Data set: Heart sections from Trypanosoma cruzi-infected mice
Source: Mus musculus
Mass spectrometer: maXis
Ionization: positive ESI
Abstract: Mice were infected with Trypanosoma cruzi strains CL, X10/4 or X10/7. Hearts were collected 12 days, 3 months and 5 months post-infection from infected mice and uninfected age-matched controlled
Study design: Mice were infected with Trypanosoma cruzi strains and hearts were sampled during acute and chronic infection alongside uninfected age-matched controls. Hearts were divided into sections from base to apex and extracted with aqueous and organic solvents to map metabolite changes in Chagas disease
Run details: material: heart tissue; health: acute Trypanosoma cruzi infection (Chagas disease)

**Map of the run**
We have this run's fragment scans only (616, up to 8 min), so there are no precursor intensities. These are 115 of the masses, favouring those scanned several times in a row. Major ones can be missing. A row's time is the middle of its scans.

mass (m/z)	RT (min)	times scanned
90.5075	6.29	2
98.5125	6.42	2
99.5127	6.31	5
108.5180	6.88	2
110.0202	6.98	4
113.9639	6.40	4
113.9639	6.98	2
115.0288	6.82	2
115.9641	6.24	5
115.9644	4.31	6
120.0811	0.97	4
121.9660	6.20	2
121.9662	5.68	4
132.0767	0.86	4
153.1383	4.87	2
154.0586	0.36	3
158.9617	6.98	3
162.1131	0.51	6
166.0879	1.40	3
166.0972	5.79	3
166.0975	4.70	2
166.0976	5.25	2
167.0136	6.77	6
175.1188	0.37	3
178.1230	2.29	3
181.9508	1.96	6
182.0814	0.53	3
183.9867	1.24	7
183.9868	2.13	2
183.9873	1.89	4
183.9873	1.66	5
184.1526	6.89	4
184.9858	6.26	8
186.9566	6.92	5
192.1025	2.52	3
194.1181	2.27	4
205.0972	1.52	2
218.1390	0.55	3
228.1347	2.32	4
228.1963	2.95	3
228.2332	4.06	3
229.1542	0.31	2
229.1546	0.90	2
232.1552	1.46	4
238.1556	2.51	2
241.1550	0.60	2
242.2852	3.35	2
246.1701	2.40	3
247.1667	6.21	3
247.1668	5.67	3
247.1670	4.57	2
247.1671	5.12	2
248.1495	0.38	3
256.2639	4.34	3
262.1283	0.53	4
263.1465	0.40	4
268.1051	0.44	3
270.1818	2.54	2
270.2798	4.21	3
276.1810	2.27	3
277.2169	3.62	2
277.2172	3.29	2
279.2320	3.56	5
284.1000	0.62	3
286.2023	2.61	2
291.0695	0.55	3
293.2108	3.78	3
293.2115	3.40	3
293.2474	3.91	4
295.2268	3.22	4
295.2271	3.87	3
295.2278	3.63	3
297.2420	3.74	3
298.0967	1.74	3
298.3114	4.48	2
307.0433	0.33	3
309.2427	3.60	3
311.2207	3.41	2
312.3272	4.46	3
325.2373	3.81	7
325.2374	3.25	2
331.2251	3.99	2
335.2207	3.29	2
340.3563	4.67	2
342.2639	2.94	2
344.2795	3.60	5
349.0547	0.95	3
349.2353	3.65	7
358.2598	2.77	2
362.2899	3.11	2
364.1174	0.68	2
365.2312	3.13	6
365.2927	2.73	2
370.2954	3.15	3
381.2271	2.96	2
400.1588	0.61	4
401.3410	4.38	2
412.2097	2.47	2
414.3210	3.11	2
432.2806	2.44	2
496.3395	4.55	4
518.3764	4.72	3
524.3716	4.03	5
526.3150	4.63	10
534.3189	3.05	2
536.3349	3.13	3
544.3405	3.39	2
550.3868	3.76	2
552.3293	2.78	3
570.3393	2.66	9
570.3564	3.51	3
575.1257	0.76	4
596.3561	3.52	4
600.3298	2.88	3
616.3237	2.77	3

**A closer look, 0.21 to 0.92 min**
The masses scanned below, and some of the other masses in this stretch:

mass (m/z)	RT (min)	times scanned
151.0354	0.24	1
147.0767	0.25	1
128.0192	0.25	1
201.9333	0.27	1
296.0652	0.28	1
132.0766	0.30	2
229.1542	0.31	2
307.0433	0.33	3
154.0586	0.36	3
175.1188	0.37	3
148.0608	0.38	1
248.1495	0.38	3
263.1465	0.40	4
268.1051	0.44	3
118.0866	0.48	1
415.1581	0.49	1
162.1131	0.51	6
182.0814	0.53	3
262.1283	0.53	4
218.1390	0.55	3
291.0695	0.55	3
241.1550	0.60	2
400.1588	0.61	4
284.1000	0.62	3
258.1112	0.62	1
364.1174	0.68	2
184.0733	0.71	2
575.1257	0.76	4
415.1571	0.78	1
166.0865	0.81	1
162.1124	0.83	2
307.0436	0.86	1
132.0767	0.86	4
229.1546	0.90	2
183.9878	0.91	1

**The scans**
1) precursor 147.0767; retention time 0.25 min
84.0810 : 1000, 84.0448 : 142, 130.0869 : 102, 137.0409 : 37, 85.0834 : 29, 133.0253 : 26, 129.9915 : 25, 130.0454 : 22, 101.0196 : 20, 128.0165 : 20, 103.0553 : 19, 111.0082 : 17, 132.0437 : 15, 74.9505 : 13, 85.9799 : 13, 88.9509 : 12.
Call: The ion is C5H11N2O3+. This scan alone may not settle the call.

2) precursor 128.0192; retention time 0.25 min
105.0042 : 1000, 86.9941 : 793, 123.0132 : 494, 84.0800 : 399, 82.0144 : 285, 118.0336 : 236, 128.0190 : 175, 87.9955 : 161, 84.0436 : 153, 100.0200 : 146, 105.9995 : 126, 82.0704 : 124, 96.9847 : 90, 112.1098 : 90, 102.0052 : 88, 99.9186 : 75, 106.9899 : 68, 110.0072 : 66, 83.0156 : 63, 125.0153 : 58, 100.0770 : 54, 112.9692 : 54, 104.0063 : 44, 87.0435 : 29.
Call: Probably not a sample metabolite as such: magnesium adduct ion, MgC3H6NO3+. (p = 0.66)

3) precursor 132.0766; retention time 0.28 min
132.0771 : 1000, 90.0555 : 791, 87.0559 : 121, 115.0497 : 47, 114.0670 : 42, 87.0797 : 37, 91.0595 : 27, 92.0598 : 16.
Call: [M+H]+ of Creatine (C4H9N3O2); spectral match. CN(CC(=O)O)C(=N)N. Compound class: Carboxylic acids and derivatives.
Peak formulas, by exact mass: 132.0771 C4H10N3O2+ precursor; 115.0497 C4H7N2O2+ (NH3 lost); 114.0670 C4H8N3O+ (H2O lost); 90.0555 C3H8NO2+ (CH2N2 lost); 87.0559 C3H7N2O+ (CH3NO lost)

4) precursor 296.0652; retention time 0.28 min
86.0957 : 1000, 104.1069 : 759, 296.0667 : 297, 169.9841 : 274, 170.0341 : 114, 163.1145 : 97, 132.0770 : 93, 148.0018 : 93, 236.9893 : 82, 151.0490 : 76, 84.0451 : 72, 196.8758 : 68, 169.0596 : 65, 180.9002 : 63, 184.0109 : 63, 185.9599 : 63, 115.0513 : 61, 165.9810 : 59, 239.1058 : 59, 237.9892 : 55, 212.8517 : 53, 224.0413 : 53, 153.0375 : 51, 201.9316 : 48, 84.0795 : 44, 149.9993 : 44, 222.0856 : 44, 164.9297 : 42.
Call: Small ions: 104.1069 C5H14NO+, 86.0957 C5H12N+, 84.0451 C4H6NO+.

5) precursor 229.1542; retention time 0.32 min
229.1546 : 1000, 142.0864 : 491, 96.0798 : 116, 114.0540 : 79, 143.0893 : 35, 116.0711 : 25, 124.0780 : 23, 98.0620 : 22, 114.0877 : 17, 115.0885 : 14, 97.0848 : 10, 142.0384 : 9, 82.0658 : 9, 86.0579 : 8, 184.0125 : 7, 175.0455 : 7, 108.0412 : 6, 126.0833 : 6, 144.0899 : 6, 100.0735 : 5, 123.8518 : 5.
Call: [M]+ of C11H21N2O3; best candidate, uncertain: Tmap, CC(C(=O)N1CCCC1C(=O)[O-])[N+](C)(C)C. (p = 0.69).
Structure candidates, most likely first: Tmap, CC(C(=O)N1CCCC1C(=O)[O-])[N+](C)(C)C as [M]+ (0.69); C[N+](C)(C)CCC(=O)N1CCCC1C(=O)O as [M]+ (in silico) (0.03); none of these (0.28)
Peak formulas, by exact mass: 229.1546 C11H21N2O3+ precursor; 142.0864 C7H12NO2+ (C4H9NO lost); 116.0711 C5H10NO2+ (C6H11NO lost); 114.0540 C5H8NO2+ (C6H13NO lost); 98.0620 C5H8NO+ (C6H13NO2 lost); 96.0798 C6H10N+ (C5H11NO3 lost)

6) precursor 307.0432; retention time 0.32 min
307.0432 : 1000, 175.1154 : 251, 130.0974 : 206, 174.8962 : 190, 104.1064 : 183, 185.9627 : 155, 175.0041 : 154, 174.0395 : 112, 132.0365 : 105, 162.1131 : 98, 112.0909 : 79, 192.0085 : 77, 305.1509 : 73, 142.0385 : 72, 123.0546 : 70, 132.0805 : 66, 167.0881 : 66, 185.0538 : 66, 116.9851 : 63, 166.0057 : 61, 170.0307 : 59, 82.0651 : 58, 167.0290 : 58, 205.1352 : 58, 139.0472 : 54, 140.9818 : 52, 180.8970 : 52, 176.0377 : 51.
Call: Small ions: 104.1064 C5H14NO+.

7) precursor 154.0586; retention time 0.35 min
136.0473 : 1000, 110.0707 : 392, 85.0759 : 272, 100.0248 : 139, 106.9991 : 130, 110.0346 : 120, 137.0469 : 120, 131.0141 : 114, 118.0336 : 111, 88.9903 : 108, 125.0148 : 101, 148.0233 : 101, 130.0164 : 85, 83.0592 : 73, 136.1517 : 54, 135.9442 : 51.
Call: Elutes with scan 3, and the two masses fit one molecule, C4H9N3O2, as [M+H]+ there and [M+Na]+ here. So this ion is probably C4H9N3NaO2+.
Structure candidates for C4H9N3O2 [M+Na]+, most likely first: Creatine, CN(CC(=O)O)C(=N)N (0.36); triazinane-4-carboxylic acid, O=C(O)C1CCNNN1 (0.03); none of these (0.61)
Peak formulas, by exact mass: 136.0473 C4H7N3NaO+ (H2O lost); 110.0707 C3H9N3Na+ (CO2 lost); 85.0759 C4H9N2+ (NNaO2 lost)

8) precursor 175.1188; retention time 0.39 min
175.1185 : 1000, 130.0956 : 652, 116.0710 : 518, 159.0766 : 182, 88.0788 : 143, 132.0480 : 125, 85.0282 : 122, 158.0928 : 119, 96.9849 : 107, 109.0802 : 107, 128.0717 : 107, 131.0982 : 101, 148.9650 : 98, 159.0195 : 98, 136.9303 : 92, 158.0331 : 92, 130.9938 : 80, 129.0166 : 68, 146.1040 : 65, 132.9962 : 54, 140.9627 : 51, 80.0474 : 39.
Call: Ion formula probably C6H15N4O2+.

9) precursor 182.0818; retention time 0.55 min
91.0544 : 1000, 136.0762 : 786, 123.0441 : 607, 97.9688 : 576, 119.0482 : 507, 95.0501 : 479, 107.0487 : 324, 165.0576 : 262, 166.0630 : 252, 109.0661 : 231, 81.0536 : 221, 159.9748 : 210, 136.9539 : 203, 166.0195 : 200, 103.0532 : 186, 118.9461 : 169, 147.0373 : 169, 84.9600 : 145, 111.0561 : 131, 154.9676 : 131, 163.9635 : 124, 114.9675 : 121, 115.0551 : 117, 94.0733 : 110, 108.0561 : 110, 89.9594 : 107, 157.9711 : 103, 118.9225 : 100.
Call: Ion C9H12NO3+, likely [M+H]+ of C9H11NO3; structure open. (p = 0.79). Likely class: Carboxylic acids and derivatives.
Structure candidates for C9H11NO3 [M+H]+, most likely first: Tyrosine, NC(Cc1ccc(O)cc1)C(=O)O (0.22); 3-Hydroxyphenylalanine, NC(Cc1cccc(O)c1)C(=O)O (0.04); o-Tyrosine, NC(Cc1ccccc1O)C(=O)O (0.03); none of these (0.71)
Peak formulas, by exact mass: 136.0762 C8H10NO+ (CH2O2 lost); 123.0441 C7H7O2+ (C2H5NO lost); 119.0482 C8H7O+ (CH5NO2 lost); 109.0661 C7H9O+ (C2H3NO2 lost); 107.0487 C7H7O+ (C2H5NO2 lost); 103.0532 C8H7+ (CH5NO3 lost); 95.0501 C6H7O+ (C3H5NO2 lost); 91.0544 C7H7+ (C2H5NO3 lost)

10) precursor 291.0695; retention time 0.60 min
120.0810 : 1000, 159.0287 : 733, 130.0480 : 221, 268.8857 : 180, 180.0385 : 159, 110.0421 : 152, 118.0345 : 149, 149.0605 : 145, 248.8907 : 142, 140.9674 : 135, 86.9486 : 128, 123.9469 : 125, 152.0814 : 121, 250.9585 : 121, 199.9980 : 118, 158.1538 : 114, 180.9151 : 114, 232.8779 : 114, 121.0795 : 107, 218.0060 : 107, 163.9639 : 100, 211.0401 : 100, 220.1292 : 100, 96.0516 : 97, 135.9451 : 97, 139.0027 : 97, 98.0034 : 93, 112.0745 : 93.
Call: [M+Na]+ of C10H12N4O5; best candidate, uncertain: Inosine, O=c1nc[nH]c2c1ncn2C1OC(CO)C(O)C1O. This scan alone may not settle the call. (p = 0.56).
Structure candidates for C10H12N4O5 [M+Na]+, most likely first: Inosine, O=c1nc[nH]c2c1ncn2C1OC(CO)C(O)C1O (0.56); Allopurinol riboside, OCC1OC(n2ncc3c(O)ncnc32)C(O)C1O (0.03); none of these (0.41)
Peak formulas, by exact mass: 218.0060 C8H5NNaO5+ (C2H7N3 lost); 120.0810 C8H10N+ (C2H2N3NaO5 lost)

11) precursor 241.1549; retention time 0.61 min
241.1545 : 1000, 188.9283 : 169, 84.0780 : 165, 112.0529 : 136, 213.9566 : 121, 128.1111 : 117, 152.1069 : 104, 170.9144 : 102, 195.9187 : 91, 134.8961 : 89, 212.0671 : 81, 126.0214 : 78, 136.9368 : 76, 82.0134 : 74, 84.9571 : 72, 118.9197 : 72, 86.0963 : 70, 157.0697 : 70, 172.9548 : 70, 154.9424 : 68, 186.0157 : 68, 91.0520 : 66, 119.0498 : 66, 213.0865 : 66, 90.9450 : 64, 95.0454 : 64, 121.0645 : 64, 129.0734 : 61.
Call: Ion formula probably C12H21N2O3+. This scan alone may not settle the call.

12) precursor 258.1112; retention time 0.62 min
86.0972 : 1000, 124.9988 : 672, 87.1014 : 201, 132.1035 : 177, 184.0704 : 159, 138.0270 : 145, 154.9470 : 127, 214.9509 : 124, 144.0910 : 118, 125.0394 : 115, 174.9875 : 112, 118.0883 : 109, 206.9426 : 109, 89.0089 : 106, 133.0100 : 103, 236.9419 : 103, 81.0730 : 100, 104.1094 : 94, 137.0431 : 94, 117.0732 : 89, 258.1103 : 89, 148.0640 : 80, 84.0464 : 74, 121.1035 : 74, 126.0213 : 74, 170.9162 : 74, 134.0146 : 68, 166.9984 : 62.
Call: Ion formula probably C8H21NO6P+. (p = 0.88).
Peak formulas, by exact mass: 258.1103 C8H21NO6P+ precursor; 132.1035 C6H14NO2+ (C2H7O4P lost); 124.9988 C2H6O4P+ (C6H15NO2 lost); 86.0972 C5H12N+ (C3H9O6P lost)

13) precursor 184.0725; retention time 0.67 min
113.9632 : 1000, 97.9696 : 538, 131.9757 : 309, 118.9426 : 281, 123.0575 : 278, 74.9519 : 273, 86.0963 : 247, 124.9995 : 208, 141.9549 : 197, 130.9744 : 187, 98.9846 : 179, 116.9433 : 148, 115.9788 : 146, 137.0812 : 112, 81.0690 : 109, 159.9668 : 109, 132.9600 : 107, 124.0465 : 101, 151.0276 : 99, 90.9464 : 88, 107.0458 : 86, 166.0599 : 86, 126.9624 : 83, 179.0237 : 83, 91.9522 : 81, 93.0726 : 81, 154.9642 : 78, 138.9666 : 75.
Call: Ion formula probably C5H15NO4P+. This scan alone may not settle the call. Much of the strong signal is not assigned to this ion.

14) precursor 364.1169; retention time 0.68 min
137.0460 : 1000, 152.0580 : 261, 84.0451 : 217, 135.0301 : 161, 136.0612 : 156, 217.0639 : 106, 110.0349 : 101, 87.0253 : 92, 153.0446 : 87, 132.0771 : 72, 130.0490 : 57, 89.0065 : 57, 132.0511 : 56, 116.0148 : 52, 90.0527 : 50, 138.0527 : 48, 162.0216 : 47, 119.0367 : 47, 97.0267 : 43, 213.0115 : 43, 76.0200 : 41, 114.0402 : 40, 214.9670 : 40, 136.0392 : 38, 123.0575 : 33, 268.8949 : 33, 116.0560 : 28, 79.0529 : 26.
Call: Ranked ion formulas (unconfirmed): C13H22N3O7S+ 0.10. Small ions: 84.0451 C4H6NO+.

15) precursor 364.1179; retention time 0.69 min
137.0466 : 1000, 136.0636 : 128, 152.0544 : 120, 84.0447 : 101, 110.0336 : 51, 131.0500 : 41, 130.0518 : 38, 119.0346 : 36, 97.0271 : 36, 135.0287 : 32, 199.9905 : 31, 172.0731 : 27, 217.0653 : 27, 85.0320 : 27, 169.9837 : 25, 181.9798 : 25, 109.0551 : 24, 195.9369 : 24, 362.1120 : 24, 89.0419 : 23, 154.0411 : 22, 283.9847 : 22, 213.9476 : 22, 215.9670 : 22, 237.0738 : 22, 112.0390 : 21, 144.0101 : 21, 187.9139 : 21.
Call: Ranked ion formulas (unconfirmed): C13H22N3O7S+ 0.08.

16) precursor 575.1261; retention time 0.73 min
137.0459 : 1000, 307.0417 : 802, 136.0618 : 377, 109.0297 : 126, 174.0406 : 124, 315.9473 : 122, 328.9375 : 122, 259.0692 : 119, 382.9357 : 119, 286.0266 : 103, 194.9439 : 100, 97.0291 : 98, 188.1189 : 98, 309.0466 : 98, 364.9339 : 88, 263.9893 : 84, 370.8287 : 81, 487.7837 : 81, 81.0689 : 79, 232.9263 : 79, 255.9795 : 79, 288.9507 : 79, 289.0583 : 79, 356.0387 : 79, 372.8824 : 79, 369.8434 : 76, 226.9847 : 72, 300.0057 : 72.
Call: Unassigned.

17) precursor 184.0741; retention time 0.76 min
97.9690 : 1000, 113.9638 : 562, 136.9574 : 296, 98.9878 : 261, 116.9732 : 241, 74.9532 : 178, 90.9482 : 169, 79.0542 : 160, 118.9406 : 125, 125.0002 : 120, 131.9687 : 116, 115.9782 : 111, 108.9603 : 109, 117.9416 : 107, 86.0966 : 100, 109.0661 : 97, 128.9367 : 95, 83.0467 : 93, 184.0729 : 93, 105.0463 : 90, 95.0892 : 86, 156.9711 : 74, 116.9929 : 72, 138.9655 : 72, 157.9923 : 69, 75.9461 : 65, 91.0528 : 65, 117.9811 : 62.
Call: Ion formula probably C5H15NO4P+. This scan alone may not settle the call. Much of the strong signal is not assigned to this ion.

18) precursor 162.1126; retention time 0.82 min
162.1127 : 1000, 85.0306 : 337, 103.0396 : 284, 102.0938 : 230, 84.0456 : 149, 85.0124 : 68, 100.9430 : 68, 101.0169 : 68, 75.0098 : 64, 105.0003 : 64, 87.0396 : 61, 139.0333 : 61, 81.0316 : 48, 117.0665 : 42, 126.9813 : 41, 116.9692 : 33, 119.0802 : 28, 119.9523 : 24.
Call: The ion is C7H16NO3+.

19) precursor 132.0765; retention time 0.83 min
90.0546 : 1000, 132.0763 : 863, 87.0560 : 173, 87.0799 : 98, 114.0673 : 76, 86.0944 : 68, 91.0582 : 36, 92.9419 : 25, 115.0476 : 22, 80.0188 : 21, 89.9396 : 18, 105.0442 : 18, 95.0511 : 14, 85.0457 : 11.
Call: Likely Creatine, CN(CC(=O)O)C(=N)N (C4H9N3O2, [M+H]+). (p = 0.85). Likely class: Carboxylic acids and derivatives.
Structure candidates for C4H9N3O2 [M+H]+, most likely first: Creatine, CN(CC(=O)O)C(=N)N (0.85); none of these (0.15)
Peak formulas, by exact mass: 132.0763 C4H10N3O2+ precursor; 114.0673 C4H8N3O+ (H2O lost); 90.0546 C3H8NO2+ (CH2N2 lost); 87.0560 C3H7N2O+ (CH3NO lost)

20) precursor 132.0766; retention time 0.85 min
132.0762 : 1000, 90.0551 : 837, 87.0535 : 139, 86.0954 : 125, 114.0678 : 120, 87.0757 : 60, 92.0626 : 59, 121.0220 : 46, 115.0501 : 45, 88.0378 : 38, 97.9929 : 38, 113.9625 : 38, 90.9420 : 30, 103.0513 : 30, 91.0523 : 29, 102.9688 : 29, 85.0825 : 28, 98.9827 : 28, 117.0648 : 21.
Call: Likely Creatine, CN(CC(=O)O)C(=N)N (C4H9N3O2, [M+H]+). (p = 0.82). Likely class: Carboxylic acids and derivatives.
Structure candidates for C4H9N3O2 [M+H]+, most likely first: Creatine, CN(CC(=O)O)C(=N)N (0.82); none of these (0.18)
Peak formulas, by exact mass: 132.0762 C4H10N3O2+ precursor; 115.0501 C4H7N2O2+ (NH3 lost); 114.0678 C4H8N3O+ (H2O lost); 90.0551 C3H8NO2+ (CH2N2 lost); 88.0378 C3H6NO2+ (CH4N2 lost); 87.0535 C3H7N2O+ (CH3NO lost)

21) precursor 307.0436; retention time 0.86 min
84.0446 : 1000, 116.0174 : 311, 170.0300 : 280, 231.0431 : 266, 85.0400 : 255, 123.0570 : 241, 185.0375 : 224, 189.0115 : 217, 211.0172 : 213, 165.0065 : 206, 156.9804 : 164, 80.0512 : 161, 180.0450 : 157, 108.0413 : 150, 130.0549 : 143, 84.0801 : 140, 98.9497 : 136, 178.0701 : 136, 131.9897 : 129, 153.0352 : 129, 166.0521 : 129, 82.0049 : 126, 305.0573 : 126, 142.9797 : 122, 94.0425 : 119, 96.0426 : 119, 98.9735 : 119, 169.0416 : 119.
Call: Small ions: 85.0400 C3H5N2O+, 84.0801 C5H10N+, 80.0512 C5H6N+.

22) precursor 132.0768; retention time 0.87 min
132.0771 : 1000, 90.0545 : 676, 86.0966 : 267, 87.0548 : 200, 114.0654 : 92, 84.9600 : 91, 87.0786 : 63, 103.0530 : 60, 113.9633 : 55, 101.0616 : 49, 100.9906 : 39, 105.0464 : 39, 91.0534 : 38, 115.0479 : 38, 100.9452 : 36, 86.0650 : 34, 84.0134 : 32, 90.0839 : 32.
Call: [M+H]+ of C4H9N3O2; best candidate, uncertain: Creatine, CN(CC(=O)O)C(=N)N. (p = 0.63). Likely class: Carboxylic acids and derivatives.
Structure candidates for C4H9N3O2 [M+H]+, most likely first: Creatine, CN(CC(=O)O)C(=N)N (0.63); none of these (0.37)
Peak formulas, by exact mass: 132.0771 C4H10N3O2+ precursor; 114.0654 C4H8N3O+ (H2O lost); 90.0545 C3H8NO2+ (CH2N2 lost); 87.0548 C3H7N2O+ (CH3NO lost)

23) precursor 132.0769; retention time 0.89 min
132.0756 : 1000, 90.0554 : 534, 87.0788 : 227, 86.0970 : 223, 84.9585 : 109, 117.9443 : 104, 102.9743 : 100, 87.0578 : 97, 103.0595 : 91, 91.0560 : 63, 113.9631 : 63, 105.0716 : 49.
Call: [M+H]+ of C4H9N3O2; best candidate, uncertain: Creatine, CN(CC(=O)O)C(=N)N.

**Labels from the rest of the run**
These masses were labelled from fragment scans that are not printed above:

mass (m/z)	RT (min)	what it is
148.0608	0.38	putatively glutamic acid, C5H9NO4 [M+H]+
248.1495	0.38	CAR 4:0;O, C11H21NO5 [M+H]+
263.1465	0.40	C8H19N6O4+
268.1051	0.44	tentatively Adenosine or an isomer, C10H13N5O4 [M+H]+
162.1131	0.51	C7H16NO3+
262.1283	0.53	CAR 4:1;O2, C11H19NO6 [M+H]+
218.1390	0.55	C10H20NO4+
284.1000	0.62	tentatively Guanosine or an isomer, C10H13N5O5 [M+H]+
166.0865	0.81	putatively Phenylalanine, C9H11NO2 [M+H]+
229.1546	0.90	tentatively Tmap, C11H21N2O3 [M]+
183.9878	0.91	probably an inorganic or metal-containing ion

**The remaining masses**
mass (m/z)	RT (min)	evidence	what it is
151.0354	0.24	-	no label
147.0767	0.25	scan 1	probably C5H11N2O3+
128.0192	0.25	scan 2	probably a magnesium adduct ion
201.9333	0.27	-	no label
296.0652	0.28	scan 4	no label
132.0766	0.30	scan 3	putatively Creatine, C4H9N3O2 [M+H]+
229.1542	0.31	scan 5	tentatively Tmap, C11H21N2O3 [M]+
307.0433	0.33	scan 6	no label
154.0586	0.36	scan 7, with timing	probably [M+Na]+ of the molecule that gives 132.0766 (putatively Creatine)
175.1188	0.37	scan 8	tentatively C6H15N4O2+
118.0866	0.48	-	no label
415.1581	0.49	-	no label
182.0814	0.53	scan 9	probably C9H11NO3 [M+H]+
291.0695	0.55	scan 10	tentatively Inosine, C10H12N4O5 [M+Na]+
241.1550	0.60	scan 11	tentatively C12H21N2O3+
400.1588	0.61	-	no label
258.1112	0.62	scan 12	tentatively C8H21NO6P+
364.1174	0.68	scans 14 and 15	no label
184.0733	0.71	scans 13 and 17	tentatively C5H15NO4P+ (the spectrum may be mixed)
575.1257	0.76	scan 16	no label
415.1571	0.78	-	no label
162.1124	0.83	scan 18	probably C7H16NO3+
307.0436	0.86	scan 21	no label
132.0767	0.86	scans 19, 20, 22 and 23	likely Creatine, C4H9N3O2 [M+H]+

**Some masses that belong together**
- At 0.30 min, 2 masses probably come from one molecule, putatively Creatine (C4H9N3O2): 132.0766 [M+H]+ and 154.0586 [M+Na]+.